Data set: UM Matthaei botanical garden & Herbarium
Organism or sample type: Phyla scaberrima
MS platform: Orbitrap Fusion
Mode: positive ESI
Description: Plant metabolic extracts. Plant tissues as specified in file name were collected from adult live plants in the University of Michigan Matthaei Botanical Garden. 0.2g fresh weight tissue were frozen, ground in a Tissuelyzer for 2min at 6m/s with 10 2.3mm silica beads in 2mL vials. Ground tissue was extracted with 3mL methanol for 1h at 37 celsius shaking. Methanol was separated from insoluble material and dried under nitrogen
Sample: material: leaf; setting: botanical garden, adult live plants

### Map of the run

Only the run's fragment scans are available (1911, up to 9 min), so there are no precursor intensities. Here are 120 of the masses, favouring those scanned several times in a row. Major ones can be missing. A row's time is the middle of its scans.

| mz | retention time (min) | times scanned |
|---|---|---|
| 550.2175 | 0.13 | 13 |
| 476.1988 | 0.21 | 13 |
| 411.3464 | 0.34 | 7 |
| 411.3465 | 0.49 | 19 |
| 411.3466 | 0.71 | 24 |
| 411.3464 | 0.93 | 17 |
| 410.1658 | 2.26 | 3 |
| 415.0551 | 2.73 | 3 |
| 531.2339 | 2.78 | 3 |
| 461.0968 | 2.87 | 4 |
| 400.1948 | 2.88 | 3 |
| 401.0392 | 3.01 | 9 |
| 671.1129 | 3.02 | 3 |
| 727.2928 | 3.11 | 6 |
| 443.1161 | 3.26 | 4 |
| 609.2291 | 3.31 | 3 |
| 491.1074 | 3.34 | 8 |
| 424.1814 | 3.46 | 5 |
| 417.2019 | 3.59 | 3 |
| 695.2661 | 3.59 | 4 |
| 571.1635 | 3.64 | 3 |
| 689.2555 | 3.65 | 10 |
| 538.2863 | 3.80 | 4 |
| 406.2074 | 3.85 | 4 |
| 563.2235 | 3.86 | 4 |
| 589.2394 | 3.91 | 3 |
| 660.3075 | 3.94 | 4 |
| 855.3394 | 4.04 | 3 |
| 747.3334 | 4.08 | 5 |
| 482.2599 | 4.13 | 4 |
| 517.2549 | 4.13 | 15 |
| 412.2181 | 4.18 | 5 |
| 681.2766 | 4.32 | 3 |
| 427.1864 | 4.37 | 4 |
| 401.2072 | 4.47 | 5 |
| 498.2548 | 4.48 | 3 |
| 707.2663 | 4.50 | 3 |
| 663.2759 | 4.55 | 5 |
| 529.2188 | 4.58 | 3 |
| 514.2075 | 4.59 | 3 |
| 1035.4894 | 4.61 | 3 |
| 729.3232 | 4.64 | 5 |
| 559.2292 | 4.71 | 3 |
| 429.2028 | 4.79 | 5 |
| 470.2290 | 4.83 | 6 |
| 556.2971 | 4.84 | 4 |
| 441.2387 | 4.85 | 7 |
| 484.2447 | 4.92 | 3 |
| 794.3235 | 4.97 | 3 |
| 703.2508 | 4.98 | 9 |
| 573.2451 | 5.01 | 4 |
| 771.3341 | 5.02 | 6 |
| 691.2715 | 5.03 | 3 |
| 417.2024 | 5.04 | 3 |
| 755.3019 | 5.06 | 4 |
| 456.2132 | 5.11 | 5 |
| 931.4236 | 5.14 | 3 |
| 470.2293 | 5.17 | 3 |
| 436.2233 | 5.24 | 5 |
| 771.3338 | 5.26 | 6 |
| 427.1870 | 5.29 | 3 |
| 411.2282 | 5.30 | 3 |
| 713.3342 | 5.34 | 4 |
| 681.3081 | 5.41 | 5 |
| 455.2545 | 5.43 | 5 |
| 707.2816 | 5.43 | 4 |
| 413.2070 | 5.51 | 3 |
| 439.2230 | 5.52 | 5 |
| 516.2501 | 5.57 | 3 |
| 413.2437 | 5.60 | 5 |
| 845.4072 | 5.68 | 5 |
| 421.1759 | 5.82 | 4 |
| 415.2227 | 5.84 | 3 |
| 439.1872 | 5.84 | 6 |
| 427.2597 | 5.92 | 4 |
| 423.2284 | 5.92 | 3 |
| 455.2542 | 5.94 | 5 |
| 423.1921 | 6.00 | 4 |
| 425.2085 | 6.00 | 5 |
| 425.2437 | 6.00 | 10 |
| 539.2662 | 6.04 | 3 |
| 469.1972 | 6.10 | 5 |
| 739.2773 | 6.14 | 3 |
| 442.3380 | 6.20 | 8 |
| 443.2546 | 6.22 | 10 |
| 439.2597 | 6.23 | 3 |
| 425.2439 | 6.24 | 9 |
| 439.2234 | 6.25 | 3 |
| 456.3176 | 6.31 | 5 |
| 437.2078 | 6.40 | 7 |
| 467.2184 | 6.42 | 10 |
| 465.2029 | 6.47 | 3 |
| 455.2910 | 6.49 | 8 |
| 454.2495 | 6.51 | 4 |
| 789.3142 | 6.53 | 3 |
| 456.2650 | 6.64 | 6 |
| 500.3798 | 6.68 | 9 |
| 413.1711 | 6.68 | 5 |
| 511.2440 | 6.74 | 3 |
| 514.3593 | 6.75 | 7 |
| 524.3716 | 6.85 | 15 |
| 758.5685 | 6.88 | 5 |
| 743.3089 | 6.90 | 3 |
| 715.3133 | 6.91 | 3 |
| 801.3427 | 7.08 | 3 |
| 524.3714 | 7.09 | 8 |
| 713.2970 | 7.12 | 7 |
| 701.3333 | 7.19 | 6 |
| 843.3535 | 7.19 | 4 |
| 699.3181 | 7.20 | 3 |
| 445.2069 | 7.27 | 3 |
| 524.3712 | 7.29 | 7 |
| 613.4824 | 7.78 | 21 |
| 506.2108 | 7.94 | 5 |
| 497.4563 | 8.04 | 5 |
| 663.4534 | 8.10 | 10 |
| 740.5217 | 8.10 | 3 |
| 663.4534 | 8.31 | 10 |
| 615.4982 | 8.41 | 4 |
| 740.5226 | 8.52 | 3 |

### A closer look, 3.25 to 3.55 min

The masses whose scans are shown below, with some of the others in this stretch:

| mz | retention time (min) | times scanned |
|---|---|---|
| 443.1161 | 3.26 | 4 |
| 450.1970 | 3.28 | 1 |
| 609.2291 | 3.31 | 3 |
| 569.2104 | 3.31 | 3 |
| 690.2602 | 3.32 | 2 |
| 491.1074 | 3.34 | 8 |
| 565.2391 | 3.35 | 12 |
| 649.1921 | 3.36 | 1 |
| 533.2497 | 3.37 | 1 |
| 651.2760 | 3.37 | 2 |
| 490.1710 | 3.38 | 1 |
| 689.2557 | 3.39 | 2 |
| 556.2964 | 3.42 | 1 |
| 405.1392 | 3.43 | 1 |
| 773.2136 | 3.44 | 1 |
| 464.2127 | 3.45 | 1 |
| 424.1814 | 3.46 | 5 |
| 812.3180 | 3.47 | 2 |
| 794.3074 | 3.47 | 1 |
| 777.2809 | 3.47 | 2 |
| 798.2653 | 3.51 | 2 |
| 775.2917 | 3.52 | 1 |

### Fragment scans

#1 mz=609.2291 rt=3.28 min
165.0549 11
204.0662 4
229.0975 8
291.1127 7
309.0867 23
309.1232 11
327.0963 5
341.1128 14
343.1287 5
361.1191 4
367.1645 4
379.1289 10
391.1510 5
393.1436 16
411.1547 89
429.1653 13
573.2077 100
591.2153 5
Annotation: Mass differences fit 2 H2O to 573.2077, C6H12O6 to 429.1653. Fragments: 573.2077 C28H33N2O11+, 411.1547 C22H23N2O6+, 341.1128 C18H17N2O5+, 309.0867 C17H13N2O4+. Likely formula C28H36N2O13 ([M+H]+, ion C28H37N2O13+).

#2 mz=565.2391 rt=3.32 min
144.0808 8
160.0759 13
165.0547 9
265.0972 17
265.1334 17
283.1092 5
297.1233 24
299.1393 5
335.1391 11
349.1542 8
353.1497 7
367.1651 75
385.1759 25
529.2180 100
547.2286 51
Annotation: Mass differences fit H2O to 547.2286, 2 H2O to 529.2180, C6H12O6 to 385.1759. Assigned ions: 529.2180 C27H33N2O9+, 367.1651 C21H23N2O4+. Best ion formula, uncertain: C27H37N2O11+.

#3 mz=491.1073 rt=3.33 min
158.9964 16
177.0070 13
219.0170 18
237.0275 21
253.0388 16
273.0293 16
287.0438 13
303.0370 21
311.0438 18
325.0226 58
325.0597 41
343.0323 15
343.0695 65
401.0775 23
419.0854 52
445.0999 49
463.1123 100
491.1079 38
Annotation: Mass differences fit CO to 463.1123, C6H12O6 to 311.0438.

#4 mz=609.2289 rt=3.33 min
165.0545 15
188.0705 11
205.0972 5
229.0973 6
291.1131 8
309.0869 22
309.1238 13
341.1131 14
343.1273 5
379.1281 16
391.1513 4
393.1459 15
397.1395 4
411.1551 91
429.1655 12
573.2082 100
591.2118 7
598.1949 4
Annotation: Mass differences fit 2 H2O to 573.2082, C6H12O6 to 429.1655. Peaks explained: 573.2082 C28H33N2O11+, 411.1551 C22H23N2O6+, 341.1131 C18H17N2O5+, 309.1238 C18H17N2O3+, 309.0869 C17H13N2O4+, 165.0545 C9H9O3+. Likely formula C28H36N2O13 ([M+H]+, ion C28H37N2O13+).

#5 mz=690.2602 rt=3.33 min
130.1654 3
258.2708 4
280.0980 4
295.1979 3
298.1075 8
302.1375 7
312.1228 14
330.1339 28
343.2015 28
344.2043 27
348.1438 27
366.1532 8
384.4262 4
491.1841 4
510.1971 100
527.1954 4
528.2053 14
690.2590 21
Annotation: Mass differences fit C6H12O6 to 510.1971. Fragment formulas: 510.1971 C24H32NO11+, 348.1438 C18H22NO6+, 330.1339 C18H20NO5+. Likely formula C30H43NO17 ([M+H]+, ion C30H44NO17+).

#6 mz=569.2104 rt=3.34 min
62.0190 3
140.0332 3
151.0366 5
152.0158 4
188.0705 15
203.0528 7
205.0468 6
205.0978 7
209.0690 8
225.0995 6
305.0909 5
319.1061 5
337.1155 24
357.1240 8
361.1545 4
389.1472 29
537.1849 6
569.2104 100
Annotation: Mass differences fit CH4O to 537.1849, C6H12O6 to 389.1472. Likely formula C27H34N2O10 ([M+Na]+, ion C27H34N2NaO10+). A better scan would help confirm this.
Structure candidates for C27H34N2O10 [M+Na]+, most likely first:
  C=CC1C(OC2OC(CO)C(O)C(O)C2O)OC=C(C(=O)OC)C1CC1NCCc2c1[nH]c1ccc(O)cc21: 0.14
  C=CC1C(OC2OC(CO)C(O)C(O)C2O)OC(O)C(C(=O)OC)C1CC1=NCCc2c1[nH]c1ccccc21 (in silico): 0.12
  none of these: 0.74

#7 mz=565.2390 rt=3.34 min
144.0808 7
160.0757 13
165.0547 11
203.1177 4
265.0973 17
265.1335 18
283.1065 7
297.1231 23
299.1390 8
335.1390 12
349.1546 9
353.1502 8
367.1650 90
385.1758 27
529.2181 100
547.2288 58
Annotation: Mass differences fit H2O to 547.2288, 2 H2O to 529.2181, C6H12O6 to 385.1758. Assigned product ions: 547.2288 C27H35N2O10+, 529.2181 C27H33N2O9+, 367.1650 C21H23N2O4+. Best ion formula, uncertain: C27H37N2O11+.

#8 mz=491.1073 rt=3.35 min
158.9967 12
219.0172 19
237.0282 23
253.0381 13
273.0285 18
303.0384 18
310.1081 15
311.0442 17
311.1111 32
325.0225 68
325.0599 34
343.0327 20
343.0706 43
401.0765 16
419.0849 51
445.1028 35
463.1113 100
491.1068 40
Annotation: Mass differences fit CH2O2 to 445.1028, C6H12O6 to 311.0442.

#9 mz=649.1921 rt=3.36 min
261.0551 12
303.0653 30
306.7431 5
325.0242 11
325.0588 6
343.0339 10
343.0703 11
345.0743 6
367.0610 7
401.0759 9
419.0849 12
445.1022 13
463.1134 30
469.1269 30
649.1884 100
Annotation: Tentative formulas, best first: C32H35ClN2NaO9+, score 0.11.

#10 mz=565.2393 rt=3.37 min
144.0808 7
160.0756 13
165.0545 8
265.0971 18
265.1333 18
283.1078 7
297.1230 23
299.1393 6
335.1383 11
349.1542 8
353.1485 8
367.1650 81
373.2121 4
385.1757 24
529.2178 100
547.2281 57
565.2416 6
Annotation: Mass differences fit H2O to 547.2281, 2 H2O to 529.2178, C6H12O6 to 385.1757. Assigned product ions: 547.2281 C27H35N2O10+, 529.2178 C27H33N2O9+, 367.1650 C21H23N2O4+. Best ion formula, uncertain: C27H37N2O11+.

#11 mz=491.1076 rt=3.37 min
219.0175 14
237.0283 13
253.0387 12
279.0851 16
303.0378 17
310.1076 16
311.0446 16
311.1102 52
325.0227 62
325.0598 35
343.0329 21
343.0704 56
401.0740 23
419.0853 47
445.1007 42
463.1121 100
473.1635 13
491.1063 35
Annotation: Mass differences fit CO to 463.1121, C6H12O6 to 311.0446.

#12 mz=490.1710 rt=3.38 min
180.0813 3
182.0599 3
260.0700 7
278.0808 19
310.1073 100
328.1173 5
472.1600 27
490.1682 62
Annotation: Mass differences fit H2O to 472.1600, C6H12O6 to 310.1073. Assigned product ions: 472.1600 C24H26NO9+, 310.1073 C18H16NO4+, 278.0808 C17H12NO3+. Likely formula C24H27NO10 ([M+H]+, ion C24H28NO10+).

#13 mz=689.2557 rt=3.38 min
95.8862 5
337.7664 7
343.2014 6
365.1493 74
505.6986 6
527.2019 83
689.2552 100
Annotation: Mass differences fit C6H10O5 to 527.2019, C12H20O10 to 365.1493. Tentative formulas, best first: C33H41N2O14+, score 0.18.

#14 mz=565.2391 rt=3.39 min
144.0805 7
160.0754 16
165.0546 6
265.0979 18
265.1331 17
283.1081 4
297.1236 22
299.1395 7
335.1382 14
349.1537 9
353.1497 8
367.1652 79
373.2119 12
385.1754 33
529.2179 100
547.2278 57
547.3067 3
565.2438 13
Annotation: Mass differences fit H2O to 547.2278, 2 H2O to 529.2179, C6H12O6 to 385.1754. Fragments: 547.2278 C27H35N2O10+, 529.2179 C27H33N2O9+, 385.1754 C21H25N2O5+, 367.1652 C21H23N2O4+, 297.1236 C17H17N2O3+, 265.0979 C16H13N2O2+. Best ion formula, uncertain: C27H37N2O11+.

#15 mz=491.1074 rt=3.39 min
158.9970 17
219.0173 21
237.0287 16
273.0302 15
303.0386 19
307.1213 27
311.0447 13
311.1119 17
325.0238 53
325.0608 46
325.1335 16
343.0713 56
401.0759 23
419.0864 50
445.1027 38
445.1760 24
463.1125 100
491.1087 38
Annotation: Mass differences fit CO to 463.1125, CH2O2 to 445.1027, C6H12O6 to 311.0447. Tentative formulas, best first: C17H23N4O11S+, score 0.17.

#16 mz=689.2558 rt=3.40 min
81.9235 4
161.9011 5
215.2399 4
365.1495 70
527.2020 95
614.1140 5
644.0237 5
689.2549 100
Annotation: Mass differences fit C6H10O5 to 527.2020, C12H20O10 to 365.1495. Tentative formulas, best first: C33H41N2O14+, score 0.16.

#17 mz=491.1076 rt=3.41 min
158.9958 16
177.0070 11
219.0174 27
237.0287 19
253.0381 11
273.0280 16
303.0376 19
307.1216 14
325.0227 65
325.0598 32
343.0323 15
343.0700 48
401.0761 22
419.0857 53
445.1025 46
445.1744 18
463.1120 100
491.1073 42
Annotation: Mass differences fit CO to 463.1120, CH2O2 to 445.1025.

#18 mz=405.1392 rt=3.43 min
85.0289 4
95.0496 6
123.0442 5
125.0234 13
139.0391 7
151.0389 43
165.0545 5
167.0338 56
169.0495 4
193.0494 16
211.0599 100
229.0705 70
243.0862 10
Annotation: Assigned product ions: 229.0705 C10H13O6+, 211.0599 C10H11O5+, 193.0494 C10H9O4+, 167.0338 C8H7O4+, 151.0389 C8H7O3+, 125.0234 C6H5O3+. Tentatively Kingiside, COC(=O)C1=COC(OC2OC(CO)C(O)C(O)C2O)C2C(C)OC(=O)CC12 or a related isomer (C17H24O11, [M+H]+). Likely class: Organooxygen compounds.

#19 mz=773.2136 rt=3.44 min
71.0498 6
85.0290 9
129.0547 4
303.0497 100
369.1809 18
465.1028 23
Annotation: Likely formula C33H40O21 ([M+H]+, ion C33H41O21+). Likely class: Flavonoids.
Structure candidates for C33H40O21 [M+H]+, most likely first:
  CC1OC(OC2C(Oc3c(-c4ccc(O)c(O)c4)oc4cc(OC5OC(CO)C(O)C(O)C5O)cc(O)c4c3=O)OC(CO)C(O)C2O)C(O)C(O)C1O: 0.08
  CC1OC(OCC2OC(Oc3c(-c4ccc(O)cc4)oc4cc(O)c(OC5OC(CO)C(O)C(O)C5O)c(O)c4c3=O)C(O)C(O)C2O)C(O)C(O)C1O: 0.04
  CC1OC(OCC2OC(Oc3cc(O)c4c(=O)c(OC5OC(CO)C(O)C(O)C5O)c(-c5ccc(O)c(O)c5)oc4c3)C(O)C(O)C2O)C(O)C(O)C1O: 0.03
  none of these: 0.85

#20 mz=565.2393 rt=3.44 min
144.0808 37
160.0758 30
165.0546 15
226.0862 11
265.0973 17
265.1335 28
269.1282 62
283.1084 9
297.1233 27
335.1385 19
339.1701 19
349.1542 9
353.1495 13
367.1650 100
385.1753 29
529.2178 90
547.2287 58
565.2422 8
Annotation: Mass differences fit H2O to 547.2287, 2 H2O to 529.2178, C6H12O6 to 385.1753. Fragment formulas: 529.2178 C27H33N2O9+, 367.1650 C21H23N2O4+, 269.1282 C16H17N2O2+. Best ion formula, uncertain: C27H37N2O11+.

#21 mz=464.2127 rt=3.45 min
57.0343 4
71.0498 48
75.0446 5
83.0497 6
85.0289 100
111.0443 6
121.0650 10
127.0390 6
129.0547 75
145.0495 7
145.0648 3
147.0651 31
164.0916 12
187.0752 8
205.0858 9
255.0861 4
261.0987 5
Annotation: Fragments: 164.0916 C6H14NO4+, 147.0651 C6H11O4+, 129.0547 C6H9O3+, 121.0650 C8H9O+, 85.0289 C4H5O2+, 71.0498 C4H7O+. Likely formula C20H30O11 ([M+NH4]+, ion C20H34NO11+). Likely class: Organooxygen compounds.
Structure candidates for C20H30O11 [M+NH4]+, most likely first:
  crosatoside B, CC1OC(OC2C(OCCc3ccc(O)cc3)OC(CO)C(O)C2O)C(O)C(O)C1O: 0.08
  CC1OC(OCC2OC(Oc3ccc(CCO)cc3)C(O)C(O)C2O)C(O)C(O)C1O: 0.07
  CC1OC(OCC2OC(OCCc3ccc(O)cc3)C(O)C(O)C2O)C(O)C(O)C1O: 0.05
  none of these: 0.80

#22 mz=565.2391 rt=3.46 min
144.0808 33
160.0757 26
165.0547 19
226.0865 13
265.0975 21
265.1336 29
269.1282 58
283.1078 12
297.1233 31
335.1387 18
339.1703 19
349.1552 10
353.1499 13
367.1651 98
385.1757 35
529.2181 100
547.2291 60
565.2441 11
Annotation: Mass differences fit H2O to 547.2291, 2 H2O to 529.2181, C6H12O6 to 385.1757. Fragments: 529.2181 C27H33N2O9+, 367.1651 C21H23N2O4+. Best ion formula, uncertain: C27H37N2O11+.

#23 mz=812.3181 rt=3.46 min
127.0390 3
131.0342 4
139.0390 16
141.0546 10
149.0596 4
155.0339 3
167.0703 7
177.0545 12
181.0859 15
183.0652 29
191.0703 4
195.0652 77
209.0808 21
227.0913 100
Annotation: Fragment formulas: 227.0913 C11H15O5+, 209.0808 C11H13O4+, 195.0652 C10H11O4+, 183.0652 C9H11O4+, 181.0859 C10H13O3+, 139.0390 C7H7O3+. Tentatively COC(=O)C1=COC(OC2OC(COC3CC4C(C(=O)OC)=COC(OC5OC(CO)C(O)C(O)C5O)C4C(C)O3)C(O)C(O)C2O)C2C(C)OC(O)CC12 or a related isomer (C34H50O21, [M+NH4]+). Likely class: Organooxygen compounds.
Structure candidates for C34H50O21 [M+NH4]+, most likely first:
  COC(=O)C1=COC(OC2OC(COC3CC4C(C(=O)OC)=COC(OC5OC(CO)C(O)C(O)C5O)C4C(C)O3)C(O)C(O)C2O)C2C(C)OC(O)CC12: 0.21
  COC(=O)C1=COC(OC2OC(CO)C(O)C(O)C2O)C2C(C)OC(OC3C(OC4OC=C(C(=O)OC)C5CC(O)OC(C)C45)OC(CO)C(O)C3O)CC12 (in silico): 0.03
  none of these: 0.76

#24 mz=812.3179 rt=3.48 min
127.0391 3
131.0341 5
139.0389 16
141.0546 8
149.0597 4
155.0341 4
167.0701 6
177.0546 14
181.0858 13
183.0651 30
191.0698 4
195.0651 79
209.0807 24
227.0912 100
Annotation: Tentatively COC(=O)C1=COC(OC2OC(COC3CC4C(C(=O)OC)=COC(OC5OC(CO)C(O)C(O)C5O)C4C(C)O3)C(O)C(O)C2O)C2C(C)OC(O)CC12 or a related isomer (C34H50O21, [M+NH4]+). Likely class: Organooxygen compounds.
Structure candidates for C34H50O21 [M+NH4]+, most likely first:
  COC(=O)C1=COC(OC2OC(COC3CC4C(C(=O)OC)=COC(OC5OC(CO)C(O)C(O)C5O)C4C(C)O3)C(O)C(O)C2O)C2C(C)OC(O)CC12: 0.21
  COC(=O)C1=COC(OC2OC(CO)C(O)C(O)C2O)C2C(C)OC(OC3C(OC4OC=C(C(=O)OC)C5CC(O)OC(C)C45)OC(CO)C(O)C3O)CC12 (in silico): 0.03
  none of these: 0.76

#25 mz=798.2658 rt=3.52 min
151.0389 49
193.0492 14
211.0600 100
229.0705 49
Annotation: Tentatively Secologanoside 7-methyl ester, C=CC1C(OC2OC(CO)C(O)C(O)C2O)OC=C(C(=O)O)C1CC(=O)O or a related isomer (C16H22O11, [2M+NH4]+). Likely class: Prenol lipids. Another ion of the same compound would help confirm this.

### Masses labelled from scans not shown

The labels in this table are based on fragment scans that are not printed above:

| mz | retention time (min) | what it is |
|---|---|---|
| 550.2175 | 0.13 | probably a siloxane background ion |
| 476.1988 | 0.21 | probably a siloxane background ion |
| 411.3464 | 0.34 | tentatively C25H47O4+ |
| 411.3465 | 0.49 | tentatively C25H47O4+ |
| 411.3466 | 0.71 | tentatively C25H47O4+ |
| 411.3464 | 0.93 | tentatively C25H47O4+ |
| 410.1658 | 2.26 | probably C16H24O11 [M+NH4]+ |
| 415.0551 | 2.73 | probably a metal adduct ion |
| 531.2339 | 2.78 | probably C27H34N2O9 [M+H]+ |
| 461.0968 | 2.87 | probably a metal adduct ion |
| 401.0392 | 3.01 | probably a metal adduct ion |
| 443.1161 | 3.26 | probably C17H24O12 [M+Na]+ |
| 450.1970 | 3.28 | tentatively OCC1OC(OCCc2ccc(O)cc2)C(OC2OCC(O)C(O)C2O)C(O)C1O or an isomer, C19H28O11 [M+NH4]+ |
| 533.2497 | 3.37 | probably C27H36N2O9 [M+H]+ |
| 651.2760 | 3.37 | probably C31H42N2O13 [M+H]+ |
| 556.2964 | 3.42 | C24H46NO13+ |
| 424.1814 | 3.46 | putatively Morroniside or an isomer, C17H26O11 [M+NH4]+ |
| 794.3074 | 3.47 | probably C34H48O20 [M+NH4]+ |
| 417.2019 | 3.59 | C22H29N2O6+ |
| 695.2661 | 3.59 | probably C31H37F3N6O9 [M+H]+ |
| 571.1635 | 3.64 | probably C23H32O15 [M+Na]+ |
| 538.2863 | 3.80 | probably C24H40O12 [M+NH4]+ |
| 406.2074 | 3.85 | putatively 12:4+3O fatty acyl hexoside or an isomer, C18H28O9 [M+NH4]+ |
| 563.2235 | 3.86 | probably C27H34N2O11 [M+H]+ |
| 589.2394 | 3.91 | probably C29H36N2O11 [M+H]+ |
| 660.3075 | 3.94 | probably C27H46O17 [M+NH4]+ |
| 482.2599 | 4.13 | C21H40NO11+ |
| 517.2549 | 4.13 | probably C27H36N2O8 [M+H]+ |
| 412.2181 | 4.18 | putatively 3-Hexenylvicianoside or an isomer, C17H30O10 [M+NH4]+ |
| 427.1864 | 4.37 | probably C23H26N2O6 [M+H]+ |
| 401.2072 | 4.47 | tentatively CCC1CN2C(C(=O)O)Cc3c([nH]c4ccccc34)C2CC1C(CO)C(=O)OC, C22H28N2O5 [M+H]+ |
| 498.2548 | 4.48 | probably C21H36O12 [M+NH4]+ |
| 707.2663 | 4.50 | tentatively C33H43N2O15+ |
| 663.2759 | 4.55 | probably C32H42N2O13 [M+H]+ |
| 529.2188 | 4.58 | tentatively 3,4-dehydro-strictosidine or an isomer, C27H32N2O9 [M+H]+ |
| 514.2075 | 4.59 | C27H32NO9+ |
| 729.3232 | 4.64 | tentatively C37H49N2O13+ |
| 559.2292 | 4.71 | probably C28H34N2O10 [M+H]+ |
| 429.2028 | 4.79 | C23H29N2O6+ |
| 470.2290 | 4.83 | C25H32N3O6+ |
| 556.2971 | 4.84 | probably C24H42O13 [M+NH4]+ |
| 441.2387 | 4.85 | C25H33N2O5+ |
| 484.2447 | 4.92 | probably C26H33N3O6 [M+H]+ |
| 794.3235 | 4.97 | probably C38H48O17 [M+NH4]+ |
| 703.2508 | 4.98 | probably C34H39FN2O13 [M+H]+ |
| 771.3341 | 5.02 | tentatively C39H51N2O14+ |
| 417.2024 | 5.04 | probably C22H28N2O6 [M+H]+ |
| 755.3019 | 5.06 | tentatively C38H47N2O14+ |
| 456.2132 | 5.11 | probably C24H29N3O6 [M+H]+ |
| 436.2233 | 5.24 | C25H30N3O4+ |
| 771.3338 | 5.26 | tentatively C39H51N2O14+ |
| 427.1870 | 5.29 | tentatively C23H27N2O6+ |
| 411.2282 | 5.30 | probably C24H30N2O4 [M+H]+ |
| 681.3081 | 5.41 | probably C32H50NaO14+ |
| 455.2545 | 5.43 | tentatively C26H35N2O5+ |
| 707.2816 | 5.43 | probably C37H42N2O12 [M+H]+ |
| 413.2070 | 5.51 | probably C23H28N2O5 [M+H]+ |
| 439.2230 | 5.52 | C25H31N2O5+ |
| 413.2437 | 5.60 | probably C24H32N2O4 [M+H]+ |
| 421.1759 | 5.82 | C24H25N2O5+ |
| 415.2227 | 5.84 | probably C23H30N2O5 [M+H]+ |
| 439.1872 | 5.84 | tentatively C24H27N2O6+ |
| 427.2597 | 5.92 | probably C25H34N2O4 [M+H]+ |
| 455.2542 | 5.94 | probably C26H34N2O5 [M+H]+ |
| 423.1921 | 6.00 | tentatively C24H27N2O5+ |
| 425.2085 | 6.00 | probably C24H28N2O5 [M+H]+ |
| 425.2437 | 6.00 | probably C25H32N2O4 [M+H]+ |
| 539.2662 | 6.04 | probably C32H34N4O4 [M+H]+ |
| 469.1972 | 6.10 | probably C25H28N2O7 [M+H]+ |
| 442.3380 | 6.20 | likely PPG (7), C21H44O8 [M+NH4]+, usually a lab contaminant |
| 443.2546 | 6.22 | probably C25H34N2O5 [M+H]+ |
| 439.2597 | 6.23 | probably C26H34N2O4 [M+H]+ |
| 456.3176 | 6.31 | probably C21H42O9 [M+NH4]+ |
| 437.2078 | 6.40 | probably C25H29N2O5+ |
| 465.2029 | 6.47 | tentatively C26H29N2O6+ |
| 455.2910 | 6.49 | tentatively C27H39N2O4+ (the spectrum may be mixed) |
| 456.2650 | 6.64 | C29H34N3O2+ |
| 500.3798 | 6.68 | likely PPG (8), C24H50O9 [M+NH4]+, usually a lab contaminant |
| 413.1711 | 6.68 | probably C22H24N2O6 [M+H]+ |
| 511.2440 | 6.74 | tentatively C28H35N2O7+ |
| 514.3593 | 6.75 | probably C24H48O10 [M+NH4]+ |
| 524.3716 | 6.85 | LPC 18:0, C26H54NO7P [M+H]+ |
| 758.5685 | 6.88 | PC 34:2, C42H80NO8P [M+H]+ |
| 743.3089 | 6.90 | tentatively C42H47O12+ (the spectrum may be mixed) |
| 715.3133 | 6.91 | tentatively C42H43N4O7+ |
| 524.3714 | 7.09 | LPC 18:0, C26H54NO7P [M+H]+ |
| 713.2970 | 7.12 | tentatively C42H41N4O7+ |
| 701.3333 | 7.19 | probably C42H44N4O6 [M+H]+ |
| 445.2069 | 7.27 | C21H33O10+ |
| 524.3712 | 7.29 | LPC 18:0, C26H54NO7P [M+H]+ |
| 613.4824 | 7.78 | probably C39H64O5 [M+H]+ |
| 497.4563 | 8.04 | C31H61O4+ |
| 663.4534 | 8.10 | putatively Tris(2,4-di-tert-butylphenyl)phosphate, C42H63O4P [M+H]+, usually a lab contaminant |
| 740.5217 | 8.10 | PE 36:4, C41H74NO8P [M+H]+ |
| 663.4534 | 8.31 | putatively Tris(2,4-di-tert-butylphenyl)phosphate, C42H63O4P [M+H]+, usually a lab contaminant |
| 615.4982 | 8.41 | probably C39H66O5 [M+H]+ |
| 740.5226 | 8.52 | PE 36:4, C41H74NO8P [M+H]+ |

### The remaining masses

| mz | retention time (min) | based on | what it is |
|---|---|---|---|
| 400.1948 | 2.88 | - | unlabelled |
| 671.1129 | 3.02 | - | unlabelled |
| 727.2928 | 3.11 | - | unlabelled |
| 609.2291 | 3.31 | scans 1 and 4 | probably C28H36N2O13 [M+H]+ |
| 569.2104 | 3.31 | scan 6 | probably C27H34N2O10 [M+Na]+ |
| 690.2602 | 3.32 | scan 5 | probably C30H43NO17 [M+H]+ |
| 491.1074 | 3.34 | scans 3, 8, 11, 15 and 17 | unlabelled |
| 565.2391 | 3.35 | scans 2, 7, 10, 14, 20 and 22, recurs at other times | tentatively C27H37N2O11+ (perhaps background, or a peak's tail) |
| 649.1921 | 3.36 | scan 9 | unlabelled |
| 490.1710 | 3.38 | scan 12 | probably C24H27NO10 [M+H]+ |
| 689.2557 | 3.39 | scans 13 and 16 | unlabelled |
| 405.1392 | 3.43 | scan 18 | tentatively Kingiside or an isomer, C17H24O11 [M+H]+ |
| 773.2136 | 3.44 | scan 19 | probably C33H40O21 [M+H]+ |
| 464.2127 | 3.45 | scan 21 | probably C20H30O11 [M+NH4]+ |
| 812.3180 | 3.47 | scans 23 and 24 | tentatively COC(=O)C1=COC(OC2OC(COC3CC4C(C(=O)OC)=COC(OC5OC(CO)C(O)C(O)C5O)C4C(C)O3)C(O)C(O)C2O)C2C(C)OC(O)CC12 or an isomer, C34H50O21 [M+NH4]+ |
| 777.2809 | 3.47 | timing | probably [M+H-H2O]+ of the molecule that gives 812.3180 (C34H50O21) |
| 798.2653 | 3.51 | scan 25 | tentatively Secologanoside 7-methyl ester or an isomer, C16H22O11 [2M+NH4]+ |
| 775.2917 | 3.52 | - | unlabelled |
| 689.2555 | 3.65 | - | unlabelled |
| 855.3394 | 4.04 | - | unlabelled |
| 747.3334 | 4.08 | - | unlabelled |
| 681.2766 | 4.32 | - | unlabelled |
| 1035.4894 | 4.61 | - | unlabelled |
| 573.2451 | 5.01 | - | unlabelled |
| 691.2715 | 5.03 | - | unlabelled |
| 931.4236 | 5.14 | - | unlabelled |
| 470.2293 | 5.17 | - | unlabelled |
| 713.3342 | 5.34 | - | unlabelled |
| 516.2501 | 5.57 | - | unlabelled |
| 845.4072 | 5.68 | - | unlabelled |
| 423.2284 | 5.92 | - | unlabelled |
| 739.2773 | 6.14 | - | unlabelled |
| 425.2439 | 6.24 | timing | probably [M+H-H2O]+ of the molecule that gives 443.2546 (C25H34N2O5) |
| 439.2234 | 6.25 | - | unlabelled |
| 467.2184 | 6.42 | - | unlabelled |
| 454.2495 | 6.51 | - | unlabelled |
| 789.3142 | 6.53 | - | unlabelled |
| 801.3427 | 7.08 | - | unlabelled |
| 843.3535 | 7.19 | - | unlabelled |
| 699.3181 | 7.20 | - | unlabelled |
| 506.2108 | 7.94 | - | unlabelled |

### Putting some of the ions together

- At 3.47 min, 2 masses probably come from one molecule, tentatively COC(=O)C1=COC(OC2OC(COC3CC4C(C(=O)OC)=COC(OC5OC(CO)C(O)C(O)C5O)C4C(C)O3)C(O)C(O)C2O)C2C(C)OC(O)CC12 or an isomer (C34H50O21): 812.3180 [M+NH4]+ and 777.2809 [M+H-H2O]+.
- At 6.22 min, 2 masses probably come from one molecule, C25H34N2O5: 443.2546 [M+H]+ and 425.2439 [M+H-H2O]+.